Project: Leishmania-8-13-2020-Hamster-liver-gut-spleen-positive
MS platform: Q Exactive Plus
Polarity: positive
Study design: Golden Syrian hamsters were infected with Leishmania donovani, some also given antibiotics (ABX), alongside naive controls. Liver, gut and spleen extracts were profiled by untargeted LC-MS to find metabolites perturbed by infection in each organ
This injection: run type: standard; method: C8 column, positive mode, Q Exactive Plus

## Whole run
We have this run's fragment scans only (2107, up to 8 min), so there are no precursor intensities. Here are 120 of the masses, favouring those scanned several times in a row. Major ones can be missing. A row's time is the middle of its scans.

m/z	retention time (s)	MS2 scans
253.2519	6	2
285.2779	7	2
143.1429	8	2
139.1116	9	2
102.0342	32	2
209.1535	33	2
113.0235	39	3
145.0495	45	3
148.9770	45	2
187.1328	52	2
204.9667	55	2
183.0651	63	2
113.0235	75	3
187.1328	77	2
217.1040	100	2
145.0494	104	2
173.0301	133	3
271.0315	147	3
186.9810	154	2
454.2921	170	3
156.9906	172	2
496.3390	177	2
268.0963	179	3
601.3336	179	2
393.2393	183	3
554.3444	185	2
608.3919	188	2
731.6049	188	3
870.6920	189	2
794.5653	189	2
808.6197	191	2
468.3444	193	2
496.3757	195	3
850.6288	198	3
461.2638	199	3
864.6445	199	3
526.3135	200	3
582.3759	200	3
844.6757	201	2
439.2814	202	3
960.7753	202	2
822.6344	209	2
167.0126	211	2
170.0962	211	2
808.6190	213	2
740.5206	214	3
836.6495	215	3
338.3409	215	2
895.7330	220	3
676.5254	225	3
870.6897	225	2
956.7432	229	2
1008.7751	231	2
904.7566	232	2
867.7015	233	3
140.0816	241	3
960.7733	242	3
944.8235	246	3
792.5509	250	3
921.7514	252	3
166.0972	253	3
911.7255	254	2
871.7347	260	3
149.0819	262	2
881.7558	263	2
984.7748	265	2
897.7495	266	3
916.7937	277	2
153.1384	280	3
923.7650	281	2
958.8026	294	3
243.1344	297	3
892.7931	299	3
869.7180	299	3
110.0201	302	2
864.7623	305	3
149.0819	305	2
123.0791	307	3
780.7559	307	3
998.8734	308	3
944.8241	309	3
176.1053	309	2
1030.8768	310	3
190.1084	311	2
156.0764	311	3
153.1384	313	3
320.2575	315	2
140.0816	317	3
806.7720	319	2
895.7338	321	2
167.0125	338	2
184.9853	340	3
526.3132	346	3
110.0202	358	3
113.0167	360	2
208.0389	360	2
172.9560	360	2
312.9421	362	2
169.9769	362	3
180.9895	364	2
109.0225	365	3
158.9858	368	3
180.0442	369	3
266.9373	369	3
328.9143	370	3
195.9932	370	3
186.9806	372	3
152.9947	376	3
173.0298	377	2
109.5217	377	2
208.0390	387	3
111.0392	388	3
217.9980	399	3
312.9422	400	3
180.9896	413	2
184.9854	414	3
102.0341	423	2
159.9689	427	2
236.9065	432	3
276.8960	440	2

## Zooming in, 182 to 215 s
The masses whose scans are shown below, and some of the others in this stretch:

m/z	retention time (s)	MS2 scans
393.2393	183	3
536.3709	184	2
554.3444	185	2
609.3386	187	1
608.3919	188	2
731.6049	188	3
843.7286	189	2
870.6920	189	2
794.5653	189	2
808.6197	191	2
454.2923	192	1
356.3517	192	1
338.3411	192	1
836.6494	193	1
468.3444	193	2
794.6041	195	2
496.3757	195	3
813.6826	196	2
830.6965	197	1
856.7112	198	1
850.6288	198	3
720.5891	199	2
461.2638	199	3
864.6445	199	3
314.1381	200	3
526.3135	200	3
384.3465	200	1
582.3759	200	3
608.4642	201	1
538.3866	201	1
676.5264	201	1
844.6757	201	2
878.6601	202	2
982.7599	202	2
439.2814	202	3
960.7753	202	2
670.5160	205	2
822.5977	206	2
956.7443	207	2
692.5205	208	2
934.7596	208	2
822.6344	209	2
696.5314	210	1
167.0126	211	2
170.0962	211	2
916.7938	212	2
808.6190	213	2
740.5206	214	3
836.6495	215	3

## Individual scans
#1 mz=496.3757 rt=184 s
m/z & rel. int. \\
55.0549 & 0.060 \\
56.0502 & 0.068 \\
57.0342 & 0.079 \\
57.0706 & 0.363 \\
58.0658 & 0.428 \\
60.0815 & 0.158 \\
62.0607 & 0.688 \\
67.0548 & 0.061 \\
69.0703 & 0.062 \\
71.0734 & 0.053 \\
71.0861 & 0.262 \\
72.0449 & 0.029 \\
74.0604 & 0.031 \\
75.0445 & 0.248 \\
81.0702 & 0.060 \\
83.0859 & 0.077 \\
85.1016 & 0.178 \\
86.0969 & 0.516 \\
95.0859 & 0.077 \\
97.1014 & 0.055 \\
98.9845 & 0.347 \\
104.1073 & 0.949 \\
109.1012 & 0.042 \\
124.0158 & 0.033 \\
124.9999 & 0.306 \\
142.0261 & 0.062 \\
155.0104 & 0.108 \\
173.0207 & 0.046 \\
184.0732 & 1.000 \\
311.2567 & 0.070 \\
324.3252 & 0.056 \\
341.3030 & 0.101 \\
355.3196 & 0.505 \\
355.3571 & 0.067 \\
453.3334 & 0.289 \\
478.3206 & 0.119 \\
The ion is C25H55NO6P+. (p = 1.00).
Assigned peaks:
- 55.0549 = C4H7+
- 56.0502 = C3H6N+
- 57.0342 = C3H5O+
- 57.0706 = C4H9+
- 58.0658 = C3H8N+
- 60.0815 = C3H10N+
- 62.0607 = C2H8NO+
- 67.0548 = C5H7+
- 69.0703 = C5H9+
- 71.0861 = C5H11+
- 75.0445 = C3H7O2+
- 81.0702 = C6H9+
- 83.0859 = C6H11+
- 85.1016 = C6H13+
- 86.0969 = C5H12N+
- 95.0859 = C7H11+
- 97.1014 = C7H13+
- 98.9845 = H4O4P+
- 104.1073 = C5H14NO+
- 109.1012 = C8H13+
- 124.9999 = C2H6O4P+
- 142.0261 = C2H9NO4P+
- 155.0104 = C3H8O5P+
- 173.0207 = C3H10O6P+
- 184.0732 = C5H15NO4P+
- 355.3571 = C23H47O2+
- 453.3334 = C23H50O6P+ loss of C2H5N

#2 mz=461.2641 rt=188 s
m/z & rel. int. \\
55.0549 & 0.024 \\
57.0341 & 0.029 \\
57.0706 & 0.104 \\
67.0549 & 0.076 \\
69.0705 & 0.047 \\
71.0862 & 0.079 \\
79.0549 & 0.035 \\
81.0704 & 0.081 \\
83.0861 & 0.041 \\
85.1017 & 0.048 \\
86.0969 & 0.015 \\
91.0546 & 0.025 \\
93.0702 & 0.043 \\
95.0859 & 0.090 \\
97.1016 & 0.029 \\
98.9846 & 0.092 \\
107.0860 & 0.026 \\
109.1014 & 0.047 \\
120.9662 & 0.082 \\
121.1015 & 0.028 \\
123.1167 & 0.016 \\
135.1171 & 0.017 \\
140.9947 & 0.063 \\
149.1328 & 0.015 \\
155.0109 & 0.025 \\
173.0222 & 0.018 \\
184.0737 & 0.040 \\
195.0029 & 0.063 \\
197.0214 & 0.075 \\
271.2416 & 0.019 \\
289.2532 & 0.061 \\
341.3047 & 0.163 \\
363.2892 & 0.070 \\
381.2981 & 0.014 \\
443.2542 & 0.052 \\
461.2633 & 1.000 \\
[M+Na]+ of C21H43O7P. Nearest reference: LPA 18:0; the fit is partial. Branching and the place of the chain on the backbone are not determined.
Assigned peaks:
- 55.0549 = C4H7+
- 57.0341 = C3H5O+
- 57.0706 = C4H9+
- 67.0549 = C5H7+
- 69.0705 = C5H9+
- 71.0862 = C5H11+
- 81.0704 = C6H9+
- 83.0861 = C6H11+
- 85.1017 = C6H13+
- 95.0859 = C7H11+
- 97.1016 = C7H13+
- 109.1014 = C8H13+
- 123.1167 = C9H15+
- 195.0029 = C3H9NaO6P+
- 381.2981 = C21H42NaO4+ loss of HPO3
- 443.2542 = C21H41NaO6P+ loss of H2O
- 461.2633 = C21H43NaO7P+ (precursor)

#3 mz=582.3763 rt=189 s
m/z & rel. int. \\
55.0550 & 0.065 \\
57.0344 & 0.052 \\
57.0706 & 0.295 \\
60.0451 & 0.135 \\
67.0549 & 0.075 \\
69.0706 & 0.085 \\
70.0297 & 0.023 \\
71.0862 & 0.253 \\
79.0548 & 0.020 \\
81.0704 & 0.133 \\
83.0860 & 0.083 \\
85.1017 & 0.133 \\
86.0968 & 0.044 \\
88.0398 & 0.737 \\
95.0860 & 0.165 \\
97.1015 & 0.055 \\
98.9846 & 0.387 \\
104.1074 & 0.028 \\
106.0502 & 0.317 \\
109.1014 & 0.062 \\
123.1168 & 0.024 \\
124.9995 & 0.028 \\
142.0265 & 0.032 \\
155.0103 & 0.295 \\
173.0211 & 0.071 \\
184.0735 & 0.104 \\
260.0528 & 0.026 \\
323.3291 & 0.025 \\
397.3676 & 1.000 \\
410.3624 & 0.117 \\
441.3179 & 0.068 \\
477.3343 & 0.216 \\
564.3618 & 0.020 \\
[M+H]+ of LPS 22:0, C28H56NO9P. (p = 0.95).
Assigned peaks:
- 55.0550 = C4H7+
- 57.0344 = C3H5O+
- 57.0706 = C4H9+
- 60.0451 = C2H6NO+
- 67.0549 = C5H7+
- 69.0706 = C5H9+
- 71.0862 = C5H11+
- 81.0704 = C6H9+
- 83.0860 = C6H11+
- 85.1017 = C6H13+
- 86.0968 = C5H12N+
- 88.0398 = C3H6NO2+
- 95.0860 = C7H11+
- 97.1015 = C7H13+
- 98.9846 = H4O4P+
- 106.0502 = C3H8NO3+
- 109.1014 = C8H13+
- 155.0103 = C3H8O5P+
- 173.0211 = C3H10O6P+
- 184.0735 = C5H15NO4P+
- 397.3676 = C25H49O3+
- 410.3624 = C25H48NO3+
- 477.3343 = C25H50O6P+

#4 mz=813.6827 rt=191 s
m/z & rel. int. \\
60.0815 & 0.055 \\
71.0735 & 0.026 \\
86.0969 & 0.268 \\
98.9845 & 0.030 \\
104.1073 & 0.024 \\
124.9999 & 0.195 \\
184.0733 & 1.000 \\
Level 3: SM 42:2;O2 | C47H93N2O6P | [M+H]+.
Assigned peaks:
- 60.0815 = C3H10N+
- 86.0969 = C5H12N+
- 124.9999 = C2H6O4P+
- 184.0733 = C5H15NO4P+

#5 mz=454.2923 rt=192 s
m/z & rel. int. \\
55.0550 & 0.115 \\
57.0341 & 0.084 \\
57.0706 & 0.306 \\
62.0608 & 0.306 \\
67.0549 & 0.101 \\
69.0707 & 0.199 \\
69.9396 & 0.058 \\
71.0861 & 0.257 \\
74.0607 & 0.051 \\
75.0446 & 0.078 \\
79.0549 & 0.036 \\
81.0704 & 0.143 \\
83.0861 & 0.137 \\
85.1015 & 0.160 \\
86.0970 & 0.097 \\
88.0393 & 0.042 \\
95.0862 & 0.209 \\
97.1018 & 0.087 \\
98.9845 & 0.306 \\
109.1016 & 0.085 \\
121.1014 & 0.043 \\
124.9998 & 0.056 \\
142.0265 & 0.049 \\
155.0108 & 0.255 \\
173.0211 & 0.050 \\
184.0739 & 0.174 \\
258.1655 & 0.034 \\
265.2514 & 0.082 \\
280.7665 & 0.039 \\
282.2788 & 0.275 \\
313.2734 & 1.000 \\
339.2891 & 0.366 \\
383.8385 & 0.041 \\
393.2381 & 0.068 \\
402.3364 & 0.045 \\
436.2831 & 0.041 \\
The ion is C21H45NO7P+. (p = 1.00).
Assigned peaks:
- 55.0550 = C4H7+
- 57.0341 = C3H5O+
- 57.0706 = C4H9+
- 62.0608 = C2H8NO+
- 67.0549 = C5H7+
- 69.0707 = C5H9+
- 71.0861 = C5H11+
- 74.0607 = C3H8NO+
- 75.0446 = C3H7O2+
- 81.0704 = C6H9+
- 83.0861 = C6H11+
- 85.1015 = C6H13+
- 86.0970 = C5H12N+
- 88.0393 = C3H6NO2+
- 95.0862 = C7H11+
- 97.1018 = C7H13+
- 98.9845 = H4O4P+
- 109.1016 = C8H13+
- 121.1014 = C9H13+
- 124.9998 = C2H6O4P+
- 142.0265 = C2H9NO4P+
- 155.0108 = C3H8O5P+
- 173.0211 = C3H10O6P+
- 184.0739 = C5H15NO4P+
- 282.2788 = C18H36NO+
- 313.2734 = C19H37O3+
- 436.2831 = C21H43NO6P+ loss of H2O

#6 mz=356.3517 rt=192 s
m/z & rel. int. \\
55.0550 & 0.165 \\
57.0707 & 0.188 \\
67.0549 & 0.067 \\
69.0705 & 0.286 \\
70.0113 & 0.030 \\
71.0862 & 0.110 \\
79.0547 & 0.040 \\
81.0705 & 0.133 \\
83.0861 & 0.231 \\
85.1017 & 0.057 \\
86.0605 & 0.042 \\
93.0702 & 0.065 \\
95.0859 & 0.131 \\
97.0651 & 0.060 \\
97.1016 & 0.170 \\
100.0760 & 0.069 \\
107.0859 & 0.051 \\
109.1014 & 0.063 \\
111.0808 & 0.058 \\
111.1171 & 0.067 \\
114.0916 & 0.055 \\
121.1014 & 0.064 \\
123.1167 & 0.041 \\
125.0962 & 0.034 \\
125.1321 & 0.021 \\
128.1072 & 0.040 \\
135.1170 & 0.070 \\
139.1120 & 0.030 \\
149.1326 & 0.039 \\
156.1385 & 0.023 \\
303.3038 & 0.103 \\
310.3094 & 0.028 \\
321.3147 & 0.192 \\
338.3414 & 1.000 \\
The ion is C22H46NO2+. (p = 0.99).
Assigned peaks:
- 55.0550 = C4H7+
- 57.0707 = C4H9+
- 67.0549 = C5H7+
- 69.0705 = C5H9+
- 71.0862 = C5H11+
- 79.0547 = C6H7+
- 81.0705 = C6H9+
- 83.0861 = C6H11+
- 85.1017 = C6H13+
- 86.0605 = C4H8NO+
- 93.0702 = C7H9+
- 95.0859 = C7H11+
- 97.0651 = C6H9O+
- 97.1016 = C7H13+
- 100.0760 = C5H10NO+
- 107.0859 = C8H11+
- 109.1014 = C8H13+
- 111.0808 = C7H11O+
- 111.1171 = C8H15+
- 114.0916 = C6H12NO+
- 121.1014 = C9H13+
- 123.1167 = C9H15+
- 128.1072 = C7H14NO+
- 135.1170 = C10H15+
- 338.3414 = C22H44NO+ loss of H2O

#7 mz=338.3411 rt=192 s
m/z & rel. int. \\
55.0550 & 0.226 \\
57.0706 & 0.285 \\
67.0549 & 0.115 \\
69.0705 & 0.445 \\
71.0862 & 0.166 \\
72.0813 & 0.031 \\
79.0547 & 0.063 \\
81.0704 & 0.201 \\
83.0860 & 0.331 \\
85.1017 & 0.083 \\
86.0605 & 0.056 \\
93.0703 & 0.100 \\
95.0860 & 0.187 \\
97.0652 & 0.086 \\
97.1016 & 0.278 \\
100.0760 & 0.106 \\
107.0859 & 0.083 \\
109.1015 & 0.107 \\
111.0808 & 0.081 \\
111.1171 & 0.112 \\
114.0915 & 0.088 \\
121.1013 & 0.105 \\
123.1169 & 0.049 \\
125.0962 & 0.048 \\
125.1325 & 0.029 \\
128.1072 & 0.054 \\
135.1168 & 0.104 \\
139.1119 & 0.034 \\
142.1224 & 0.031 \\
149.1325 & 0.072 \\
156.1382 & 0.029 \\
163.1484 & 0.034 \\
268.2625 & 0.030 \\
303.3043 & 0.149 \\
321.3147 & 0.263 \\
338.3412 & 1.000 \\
The ion is C22H44NO+. (p = 1.00). Likely class: Fatty Acyls.
Assigned peaks:
- 55.0550 = C4H7+
- 57.0706 = C4H9+
- 67.0549 = C5H7+
- 69.0705 = C5H9+
- 71.0862 = C5H11+
- 72.0813 = C4H10N+
- 79.0547 = C6H7+
- 81.0704 = C6H9+
- 83.0860 = C6H11+
- 85.1017 = C6H13+
- 86.0605 = C4H8NO+
- 93.0703 = C7H9+
- 95.0860 = C7H11+
- 97.0652 = C6H9O+
- 97.1016 = C7H13+
- 100.0760 = C5H10NO+
- 107.0859 = C8H11+
- 109.1015 = C8H13+
- 111.0808 = C7H11O+
- 111.1171 = C8H15+
- 114.0915 = C6H12NO+
- 121.1013 = C9H13+
- 123.1169 = C9H15+
- 125.0962 = C8H13O+
- 125.1325 = C9H17+
- 128.1072 = C7H14NO+
- 135.1168 = C10H15+
- 139.1119 = C9H15O+
- 142.1224 = C8H16NO+
- 149.1325 = C11H17+
- 156.1382 = C9H18NO+
- 163.1484 = C12H19+
- 303.3043 = C22H39+ loss of H2O + NH3
- 338.3412 = C22H44NO+ (precursor)

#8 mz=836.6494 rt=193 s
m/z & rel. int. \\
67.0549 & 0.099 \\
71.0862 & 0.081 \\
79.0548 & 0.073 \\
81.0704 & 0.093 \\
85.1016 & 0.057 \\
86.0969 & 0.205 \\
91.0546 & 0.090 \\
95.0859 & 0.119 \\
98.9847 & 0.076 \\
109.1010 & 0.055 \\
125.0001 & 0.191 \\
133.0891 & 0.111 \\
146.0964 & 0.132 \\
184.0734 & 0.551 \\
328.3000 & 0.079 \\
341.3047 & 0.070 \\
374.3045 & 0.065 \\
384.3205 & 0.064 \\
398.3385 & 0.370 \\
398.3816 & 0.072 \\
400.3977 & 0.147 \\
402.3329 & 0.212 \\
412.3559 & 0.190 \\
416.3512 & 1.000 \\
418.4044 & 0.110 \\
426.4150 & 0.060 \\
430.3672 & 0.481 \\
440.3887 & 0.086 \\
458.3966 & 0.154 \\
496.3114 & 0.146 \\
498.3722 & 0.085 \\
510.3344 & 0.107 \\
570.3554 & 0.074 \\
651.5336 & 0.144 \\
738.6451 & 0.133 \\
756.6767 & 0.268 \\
Precursor ion composition C49H91NO7P+; no structure assigned.
Assigned peaks:
- 67.0549 = C5H7+
- 71.0862 = C5H11+
- 79.0548 = C6H7+
- 81.0704 = C6H9+
- 85.1016 = C6H13+
- 86.0969 = C5H12N+
- 91.0546 = C7H7+
- 95.0859 = C7H11+
- 98.9847 = H4O4P+
- 109.1010 = C8H13+
- 125.0001 = C2H6O4P+
- 133.0891 = C9H11N+•
- 146.0964 = C10H12N+
- 184.0734 = C5H15NO4P+
- 328.3000 = C23H38N+
- 341.3047 = C21H41O3+
- 418.4044 = C28H52NO+
- 440.3887 = C30H50NO+
- 498.3722 = C28H53NO4P+
- 510.3344 = C28H49NO5P+
- 570.3554 = C30H53NO7P+
- 651.5336 = C36H76O7P+
- 738.6451 = C48H84NO4+

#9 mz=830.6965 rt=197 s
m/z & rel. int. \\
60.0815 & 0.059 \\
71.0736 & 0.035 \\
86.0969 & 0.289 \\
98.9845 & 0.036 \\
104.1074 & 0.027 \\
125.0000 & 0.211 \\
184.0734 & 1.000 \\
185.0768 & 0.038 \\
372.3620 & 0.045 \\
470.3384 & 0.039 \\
[M+H]+ of PC O-40:1, C48H96NO7P (rule-based lipid annotation). Only the total of carbons and double bonds is known.
Assigned peaks:
- 60.0815 = C3H10N+
- 86.0969 = C5H12N+
- 125.0000 = C2H6O4P+
- 184.0734 = C5H15NO4P+
- 372.3620 = C26H46N+

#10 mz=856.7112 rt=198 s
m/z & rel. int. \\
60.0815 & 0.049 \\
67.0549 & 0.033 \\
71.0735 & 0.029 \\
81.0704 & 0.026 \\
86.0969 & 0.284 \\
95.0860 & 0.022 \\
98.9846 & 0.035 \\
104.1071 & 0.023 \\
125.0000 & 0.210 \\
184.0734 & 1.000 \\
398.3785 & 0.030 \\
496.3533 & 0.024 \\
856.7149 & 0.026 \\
ether phosphatidylcholine; PC O-42:2; C50H98NO7P; [M+H]+.
Assigned peaks:
- 60.0815 = C3H10N+
- 86.0969 = C5H12N+
- 125.0000 = C2H6O4P+
- 184.0734 = C5H15NO4P+
- 856.7149 = C50H99NO7P+ (precursor)

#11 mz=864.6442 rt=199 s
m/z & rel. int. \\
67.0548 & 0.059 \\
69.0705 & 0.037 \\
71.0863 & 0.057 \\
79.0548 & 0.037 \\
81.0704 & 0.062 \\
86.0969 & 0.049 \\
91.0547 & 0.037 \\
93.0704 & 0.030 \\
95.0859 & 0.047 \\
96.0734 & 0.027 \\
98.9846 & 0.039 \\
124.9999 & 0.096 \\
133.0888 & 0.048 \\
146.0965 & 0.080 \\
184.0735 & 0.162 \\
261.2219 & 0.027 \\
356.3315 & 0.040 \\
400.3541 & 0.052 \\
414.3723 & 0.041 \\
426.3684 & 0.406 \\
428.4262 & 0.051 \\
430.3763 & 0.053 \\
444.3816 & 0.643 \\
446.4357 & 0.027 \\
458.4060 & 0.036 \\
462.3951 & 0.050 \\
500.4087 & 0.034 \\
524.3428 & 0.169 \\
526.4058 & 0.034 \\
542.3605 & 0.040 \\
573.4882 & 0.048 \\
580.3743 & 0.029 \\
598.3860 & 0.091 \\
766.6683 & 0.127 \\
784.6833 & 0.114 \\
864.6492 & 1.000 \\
Tentative composition C50H91NO8P+. A better scan would help confirm this. (p = 0.71).
Assigned peaks:
- 67.0548 = C5H7+
- 69.0705 = C5H9+
- 71.0863 = C5H11+
- 79.0548 = C6H7+
- 81.0704 = C6H9+
- 86.0969 = C5H12N+
- 91.0547 = C7H7+
- 93.0704 = C7H9+
- 95.0859 = C7H11+
- 98.9846 = H4O4P+
- 124.9999 = C2H6O4P+
- 146.0965 = C10H12N+
- 184.0735 = C5H15NO4P+
- 261.2219 = C18H29O+
- 356.3315 = C25H42N+
- 428.4262 = C30H54N+
- 446.4357 = C30H56NO+
- 462.3951 = C29H52NO3+
- 526.4058 = C30H57NO4P+
- 542.3605 = C29H53NO6P+
- 573.4882 = C37H65O4+
- 598.3860 = C32H57NO7P+
- 784.6833 = C50H90NO5+ loss of HPO3
- 864.6492 = C50H91NO8P+ (precursor)

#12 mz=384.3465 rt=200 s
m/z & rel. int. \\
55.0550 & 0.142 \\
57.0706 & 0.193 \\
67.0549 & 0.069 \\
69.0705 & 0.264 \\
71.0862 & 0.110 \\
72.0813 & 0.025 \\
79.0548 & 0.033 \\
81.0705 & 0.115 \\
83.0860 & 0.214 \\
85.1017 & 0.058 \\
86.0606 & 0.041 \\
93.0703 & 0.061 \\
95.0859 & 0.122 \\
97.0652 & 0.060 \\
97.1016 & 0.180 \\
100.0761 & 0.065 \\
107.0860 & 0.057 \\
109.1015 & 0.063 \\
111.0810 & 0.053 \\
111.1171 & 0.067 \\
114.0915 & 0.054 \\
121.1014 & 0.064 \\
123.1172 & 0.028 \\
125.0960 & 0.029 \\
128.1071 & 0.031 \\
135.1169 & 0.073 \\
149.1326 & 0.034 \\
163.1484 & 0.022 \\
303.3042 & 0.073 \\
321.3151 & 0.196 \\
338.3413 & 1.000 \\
Likely formula C23H45NO3 ([M+H]+, ion C23H46NO3+). (p = 0.95).
Assigned peaks:
- 55.0550 = C4H7+
- 57.0706 = C4H9+
- 67.0549 = C5H7+
- 69.0705 = C5H9+
- 71.0862 = C5H11+
- 81.0705 = C6H9+
- 83.0860 = C6H11+
- 85.1017 = C6H13+
- 86.0606 = C4H8NO+
- 93.0703 = C7H9+
- 95.0859 = C7H11+
- 97.0652 = C6H9O+
- 97.1016 = C7H13+
- 100.0761 = C5H10NO+
- 107.0860 = C8H11+
- 109.1015 = C8H13+
- 111.0810 = C7H11O+
- 111.1171 = C8H15+
- 114.0915 = C6H12NO+
- 121.1014 = C9H13+
- 135.1169 = C10H15+
- 321.3151 = C22H41O+ loss of CH5NO2
- 338.3413 = C22H44NO+ loss of CH2O2

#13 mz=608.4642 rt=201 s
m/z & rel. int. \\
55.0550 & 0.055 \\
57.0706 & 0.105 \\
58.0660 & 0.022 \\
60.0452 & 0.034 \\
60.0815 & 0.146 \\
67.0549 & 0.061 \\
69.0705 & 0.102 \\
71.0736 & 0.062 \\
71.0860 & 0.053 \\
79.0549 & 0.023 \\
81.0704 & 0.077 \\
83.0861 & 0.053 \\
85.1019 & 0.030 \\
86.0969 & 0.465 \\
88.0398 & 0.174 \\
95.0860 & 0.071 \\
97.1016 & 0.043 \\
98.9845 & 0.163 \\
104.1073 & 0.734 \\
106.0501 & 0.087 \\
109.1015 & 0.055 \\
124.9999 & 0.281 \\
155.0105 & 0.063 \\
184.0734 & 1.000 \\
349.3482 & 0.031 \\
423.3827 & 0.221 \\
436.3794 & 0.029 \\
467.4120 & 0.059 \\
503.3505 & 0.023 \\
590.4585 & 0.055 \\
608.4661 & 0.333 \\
[M+H]+ of LPC 24:0, C32H66NO7P (rule-based lipid annotation).
Assigned peaks:
- 55.0550 = C4H7+
- 57.0706 = C4H9+
- 60.0815 = C3H10N+
- 67.0549 = C5H7+
- 69.0705 = C5H9+
- 71.0860 = C5H11+
- 81.0704 = C6H9+
- 83.0861 = C6H11+
- 86.0969 = C5H12N+
- 88.0398 = C3H6NO2+
- 95.0860 = C7H11+
- 97.1016 = C7H13+
- 98.9845 = H4O4P+
- 104.1073 = C5H14NO+
- 106.0501 = C3H8NO3+
- 109.1015 = C8H13+
- 124.9999 = C2H6O4P+
- 155.0105 = C3H8O5P+
- 184.0734 = C5H15NO4P+
- 423.3827 = C27H51O3+
- 467.4120 = C29H55O4+
- 590.4585 = C32H65NO6P+ loss of H2O
- 608.4661 = C32H67NO7P+ (precursor)

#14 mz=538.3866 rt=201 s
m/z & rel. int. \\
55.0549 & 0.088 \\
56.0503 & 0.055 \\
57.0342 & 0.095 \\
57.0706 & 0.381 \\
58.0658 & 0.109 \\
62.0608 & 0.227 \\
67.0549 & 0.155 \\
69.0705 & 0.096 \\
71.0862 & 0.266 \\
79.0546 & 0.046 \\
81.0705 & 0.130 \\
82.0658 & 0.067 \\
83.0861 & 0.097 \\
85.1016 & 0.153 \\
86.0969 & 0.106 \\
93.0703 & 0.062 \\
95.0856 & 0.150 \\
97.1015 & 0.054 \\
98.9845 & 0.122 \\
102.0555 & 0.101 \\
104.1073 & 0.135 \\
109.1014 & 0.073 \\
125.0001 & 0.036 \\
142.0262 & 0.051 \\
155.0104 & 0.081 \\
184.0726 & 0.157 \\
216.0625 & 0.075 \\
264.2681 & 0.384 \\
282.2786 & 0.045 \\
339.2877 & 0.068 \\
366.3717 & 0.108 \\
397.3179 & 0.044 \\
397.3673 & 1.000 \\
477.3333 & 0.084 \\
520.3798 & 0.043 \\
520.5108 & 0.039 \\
The ion is C27H57NO7P+. (p = 0.99). Likely class: Glycerophospholipids.
Assigned peaks:
- 55.0549 = C4H7+
- 56.0503 = C3H6N+
- 57.0342 = C3H5O+
- 57.0706 = C4H9+
- 58.0658 = C3H8N+
- 62.0608 = C2H8NO+
- 67.0549 = C5H7+
- 69.0705 = C5H9+
- 71.0862 = C5H11+
- 79.0546 = C6H7+
- 81.0705 = C6H9+
- 82.0658 = C5H8N+
- 83.0861 = C6H11+
- 85.1016 = C6H13+
- 86.0969 = C5H12N+
- 93.0703 = C7H9+
- 95.0856 = C7H11+
- 97.1015 = C7H13+
- 98.9845 = H4O4P+
- 102.0555 = C4H8NO2+
- 104.1073 = C5H14NO+
- 109.1014 = C8H13+
- 142.0262 = C2H9NO4P+
- 155.0104 = C3H8O5P+
- 397.3673 = C25H49O3+
- 520.3798 = C27H55NO6P+ loss of H2O

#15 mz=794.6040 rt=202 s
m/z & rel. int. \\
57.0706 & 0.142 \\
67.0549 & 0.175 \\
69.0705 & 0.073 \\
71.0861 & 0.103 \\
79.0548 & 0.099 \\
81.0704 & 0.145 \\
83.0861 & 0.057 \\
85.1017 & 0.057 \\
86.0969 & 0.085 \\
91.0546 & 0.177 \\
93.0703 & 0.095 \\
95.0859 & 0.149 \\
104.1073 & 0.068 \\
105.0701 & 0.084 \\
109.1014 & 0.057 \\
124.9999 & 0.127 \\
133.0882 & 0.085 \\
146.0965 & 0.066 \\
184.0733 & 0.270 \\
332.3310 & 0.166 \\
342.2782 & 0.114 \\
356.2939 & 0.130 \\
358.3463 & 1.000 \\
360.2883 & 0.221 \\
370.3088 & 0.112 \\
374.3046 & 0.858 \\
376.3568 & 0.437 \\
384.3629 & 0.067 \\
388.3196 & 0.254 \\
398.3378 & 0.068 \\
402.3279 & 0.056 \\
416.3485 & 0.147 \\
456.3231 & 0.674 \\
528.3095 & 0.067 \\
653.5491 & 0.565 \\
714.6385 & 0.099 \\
Likely the lipid PC O-38:5 (C46H84NO7P, [M+H]+). (p = 0.70).
Assigned peaks:
- 57.0706 = C4H9+
- 67.0549 = C5H7+
- 69.0705 = C5H9+
- 71.0861 = C5H11+
- 79.0548 = C6H7+
- 81.0704 = C6H9+
- 83.0861 = C6H11+
- 85.1017 = C6H13+
- 86.0969 = C5H12N+
- 91.0546 = C7H7+
- 93.0703 = C7H9+
- 95.0859 = C7H11+
- 104.1073 = C5H14NO+
- 105.0701 = C8H9+
- 109.1014 = C8H13+
- 124.9999 = C2H6O4P+
- 146.0965 = C10H12N+
- 184.0733 = C5H15NO4P+
- 332.3310 = C23H42N+
- 384.3629 = C27H46N+
- 528.3095 = C27H47NO7P+
- 653.5491 = C36H78O7P+
- 714.6385 = C46H84NO4+ loss of HPO3

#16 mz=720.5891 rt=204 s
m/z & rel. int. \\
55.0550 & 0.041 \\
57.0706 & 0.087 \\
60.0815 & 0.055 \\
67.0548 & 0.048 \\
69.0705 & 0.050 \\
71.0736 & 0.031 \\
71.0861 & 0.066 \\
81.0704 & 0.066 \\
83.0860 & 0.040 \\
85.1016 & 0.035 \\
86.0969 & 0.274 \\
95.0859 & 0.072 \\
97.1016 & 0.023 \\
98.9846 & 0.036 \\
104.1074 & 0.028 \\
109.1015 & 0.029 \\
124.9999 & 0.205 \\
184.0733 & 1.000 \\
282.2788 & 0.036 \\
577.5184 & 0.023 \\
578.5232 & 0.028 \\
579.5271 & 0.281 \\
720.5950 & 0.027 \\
ether phosphatidylcholine; PC O-32:0; C40H82NO7P; [M+H]+.
Assigned peaks:
- 55.0550 = C4H7+
- 57.0706 = C4H9+
- 60.0815 = C3H10N+
- 67.0548 = C5H7+
- 69.0705 = C5H9+
- 71.0861 = C5H11+
- 81.0704 = C6H9+
- 86.0969 = C5H12N+
- 95.0859 = C7H11+
- 124.9999 = C2H6O4P+
- 184.0733 = C5H15NO4P+
- 720.5950 = C40H83NO7P+ (precursor)

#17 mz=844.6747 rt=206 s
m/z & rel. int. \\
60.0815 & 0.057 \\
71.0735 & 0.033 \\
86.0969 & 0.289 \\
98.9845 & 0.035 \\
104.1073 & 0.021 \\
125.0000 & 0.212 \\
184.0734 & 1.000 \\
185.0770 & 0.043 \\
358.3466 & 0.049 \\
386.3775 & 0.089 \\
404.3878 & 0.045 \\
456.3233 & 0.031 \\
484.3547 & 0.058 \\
Level 3: PC 40:1 | C48H94NO8P | [M+H]+.
Assigned peaks:
- 60.0815 = C3H10N+
- 86.0969 = C5H12N+
- 125.0000 = C2H6O4P+
- 184.0734 = C5H15NO4P+
- 358.3466 = C25H44N+

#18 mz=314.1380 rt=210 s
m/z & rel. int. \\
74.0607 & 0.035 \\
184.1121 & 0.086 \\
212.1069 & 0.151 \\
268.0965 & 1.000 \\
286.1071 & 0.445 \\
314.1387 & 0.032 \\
Best structure, with high confidence: Coumarin 314, CCOC(=O)c1cc2cc3c4c(c2oc1=O)CCCN4CCC3 (C18H19NO4, [M+H]+). (p = 0.90). Likely class: Coumarins and derivatives.
Assigned peaks:
- 184.1121 = C13H14N+
- 212.1069 = C14H14NO+
- 268.0965 = C16H14NO3+ loss of C2H6O
- 286.1071 = C16H16NO4+ loss of C2H4
- 314.1387 = C18H20NO4+ (precursor)
Chance of each structure for C18H19NO4 [M+H]+:
- 0.90 Coumarin 314, CCOC(=O)c1cc2cc3c4c(c2oc1=O)CCCN4CCC3
- 0.10 not listed

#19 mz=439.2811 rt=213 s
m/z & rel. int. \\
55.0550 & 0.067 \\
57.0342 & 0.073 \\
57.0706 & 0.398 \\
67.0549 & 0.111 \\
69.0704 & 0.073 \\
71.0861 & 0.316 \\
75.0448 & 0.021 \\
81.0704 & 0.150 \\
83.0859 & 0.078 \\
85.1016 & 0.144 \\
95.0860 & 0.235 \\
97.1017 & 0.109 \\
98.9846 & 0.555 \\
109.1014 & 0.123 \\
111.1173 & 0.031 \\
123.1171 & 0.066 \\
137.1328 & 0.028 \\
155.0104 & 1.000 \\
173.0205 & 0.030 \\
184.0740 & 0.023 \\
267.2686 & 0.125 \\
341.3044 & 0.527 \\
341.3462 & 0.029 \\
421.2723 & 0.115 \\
This mass peaks at the same time as that of scan 2, and the two masses fit one molecule, C21H43O7P, as [M+Na]+ there and [M+H]+ here. A weak lead: LPA 18:0, C21H43O7P, [M+H]+. (p = 0.58).
Assigned peaks:
- 55.0550 = C4H7+
- 57.0342 = C3H5O+
- 57.0706 = C4H9+
- 67.0549 = C5H7+
- 69.0704 = C5H9+
- 71.0861 = C5H11+
- 81.0704 = C6H9+
- 83.0859 = C6H11+
- 85.1016 = C6H13+
- 95.0860 = C7H11+
- 97.1017 = C7H13+
- 98.9846 = H4O4P+
- 109.1014 = C8H13+
- 123.1171 = C9H15+
- 155.0104 = C3H8O5P+
- 267.2686 = C18H35O+
- 421.2723 = C21H42O6P+ loss of H2O

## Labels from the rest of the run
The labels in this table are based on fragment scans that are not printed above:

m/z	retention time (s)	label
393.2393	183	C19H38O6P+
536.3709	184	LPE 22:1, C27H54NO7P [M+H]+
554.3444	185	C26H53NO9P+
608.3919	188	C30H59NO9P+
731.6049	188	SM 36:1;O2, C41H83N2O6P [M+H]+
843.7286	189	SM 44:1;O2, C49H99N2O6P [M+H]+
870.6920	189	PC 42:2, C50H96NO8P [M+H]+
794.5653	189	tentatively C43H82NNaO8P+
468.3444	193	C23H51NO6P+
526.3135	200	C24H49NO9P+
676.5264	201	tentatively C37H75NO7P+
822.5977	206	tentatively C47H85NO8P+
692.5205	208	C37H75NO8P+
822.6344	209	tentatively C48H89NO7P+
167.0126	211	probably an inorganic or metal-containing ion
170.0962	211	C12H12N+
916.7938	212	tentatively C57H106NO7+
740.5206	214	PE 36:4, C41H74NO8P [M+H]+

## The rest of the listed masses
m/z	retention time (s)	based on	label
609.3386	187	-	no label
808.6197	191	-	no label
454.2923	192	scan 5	C21H45NO7P+
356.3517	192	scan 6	C22H46NO2+
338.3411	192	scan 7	C22H44NO+
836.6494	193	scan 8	C49H91NO7P+
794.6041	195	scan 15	likely PC O-38:5, C46H84NO7P [M+H]+
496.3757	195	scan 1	C25H55NO6P+
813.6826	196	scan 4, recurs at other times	SM 42:2;O2, C47H93N2O6P [M+H]+ (perhaps background, or a peak's tail)
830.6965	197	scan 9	PC O-40:1, C48H96NO7P [M+H]+
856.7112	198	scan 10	PC O-42:2, C50H98NO7P [M+H]+
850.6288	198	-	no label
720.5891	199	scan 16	PC O-32:0, C40H82NO7P [M+H]+
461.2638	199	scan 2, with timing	probably [M+Na]+ of the molecule that gives 439.2814 (tentatively LPA 18:0)
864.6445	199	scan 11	tentatively C50H91NO8P+
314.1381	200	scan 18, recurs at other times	Coumarin 314, C18H19NO4 [M+H]+, usually a lab contaminant (perhaps background, or a peak's tail)
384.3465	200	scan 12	probably C23H45NO3 [M+H]+
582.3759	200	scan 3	LPS 22:0, C28H56NO9P [M+H]+
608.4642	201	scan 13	LPC 24:0, C32H66NO7P [M+H]+
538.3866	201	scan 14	C27H57NO7P+
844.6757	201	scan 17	PC 40:1, C48H94NO8P [M+H]+
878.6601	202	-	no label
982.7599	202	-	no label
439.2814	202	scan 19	tentatively LPA 18:0, C21H43O7P [M+H]+
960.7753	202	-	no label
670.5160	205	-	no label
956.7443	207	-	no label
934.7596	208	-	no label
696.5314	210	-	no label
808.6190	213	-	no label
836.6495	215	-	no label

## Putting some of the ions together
- At 202 s, 2 masses probably come from one molecule, tentatively LPA 18:0 (C21H43O7P): 439.2814 [M+H]+ and 461.2638 [M+Na]+.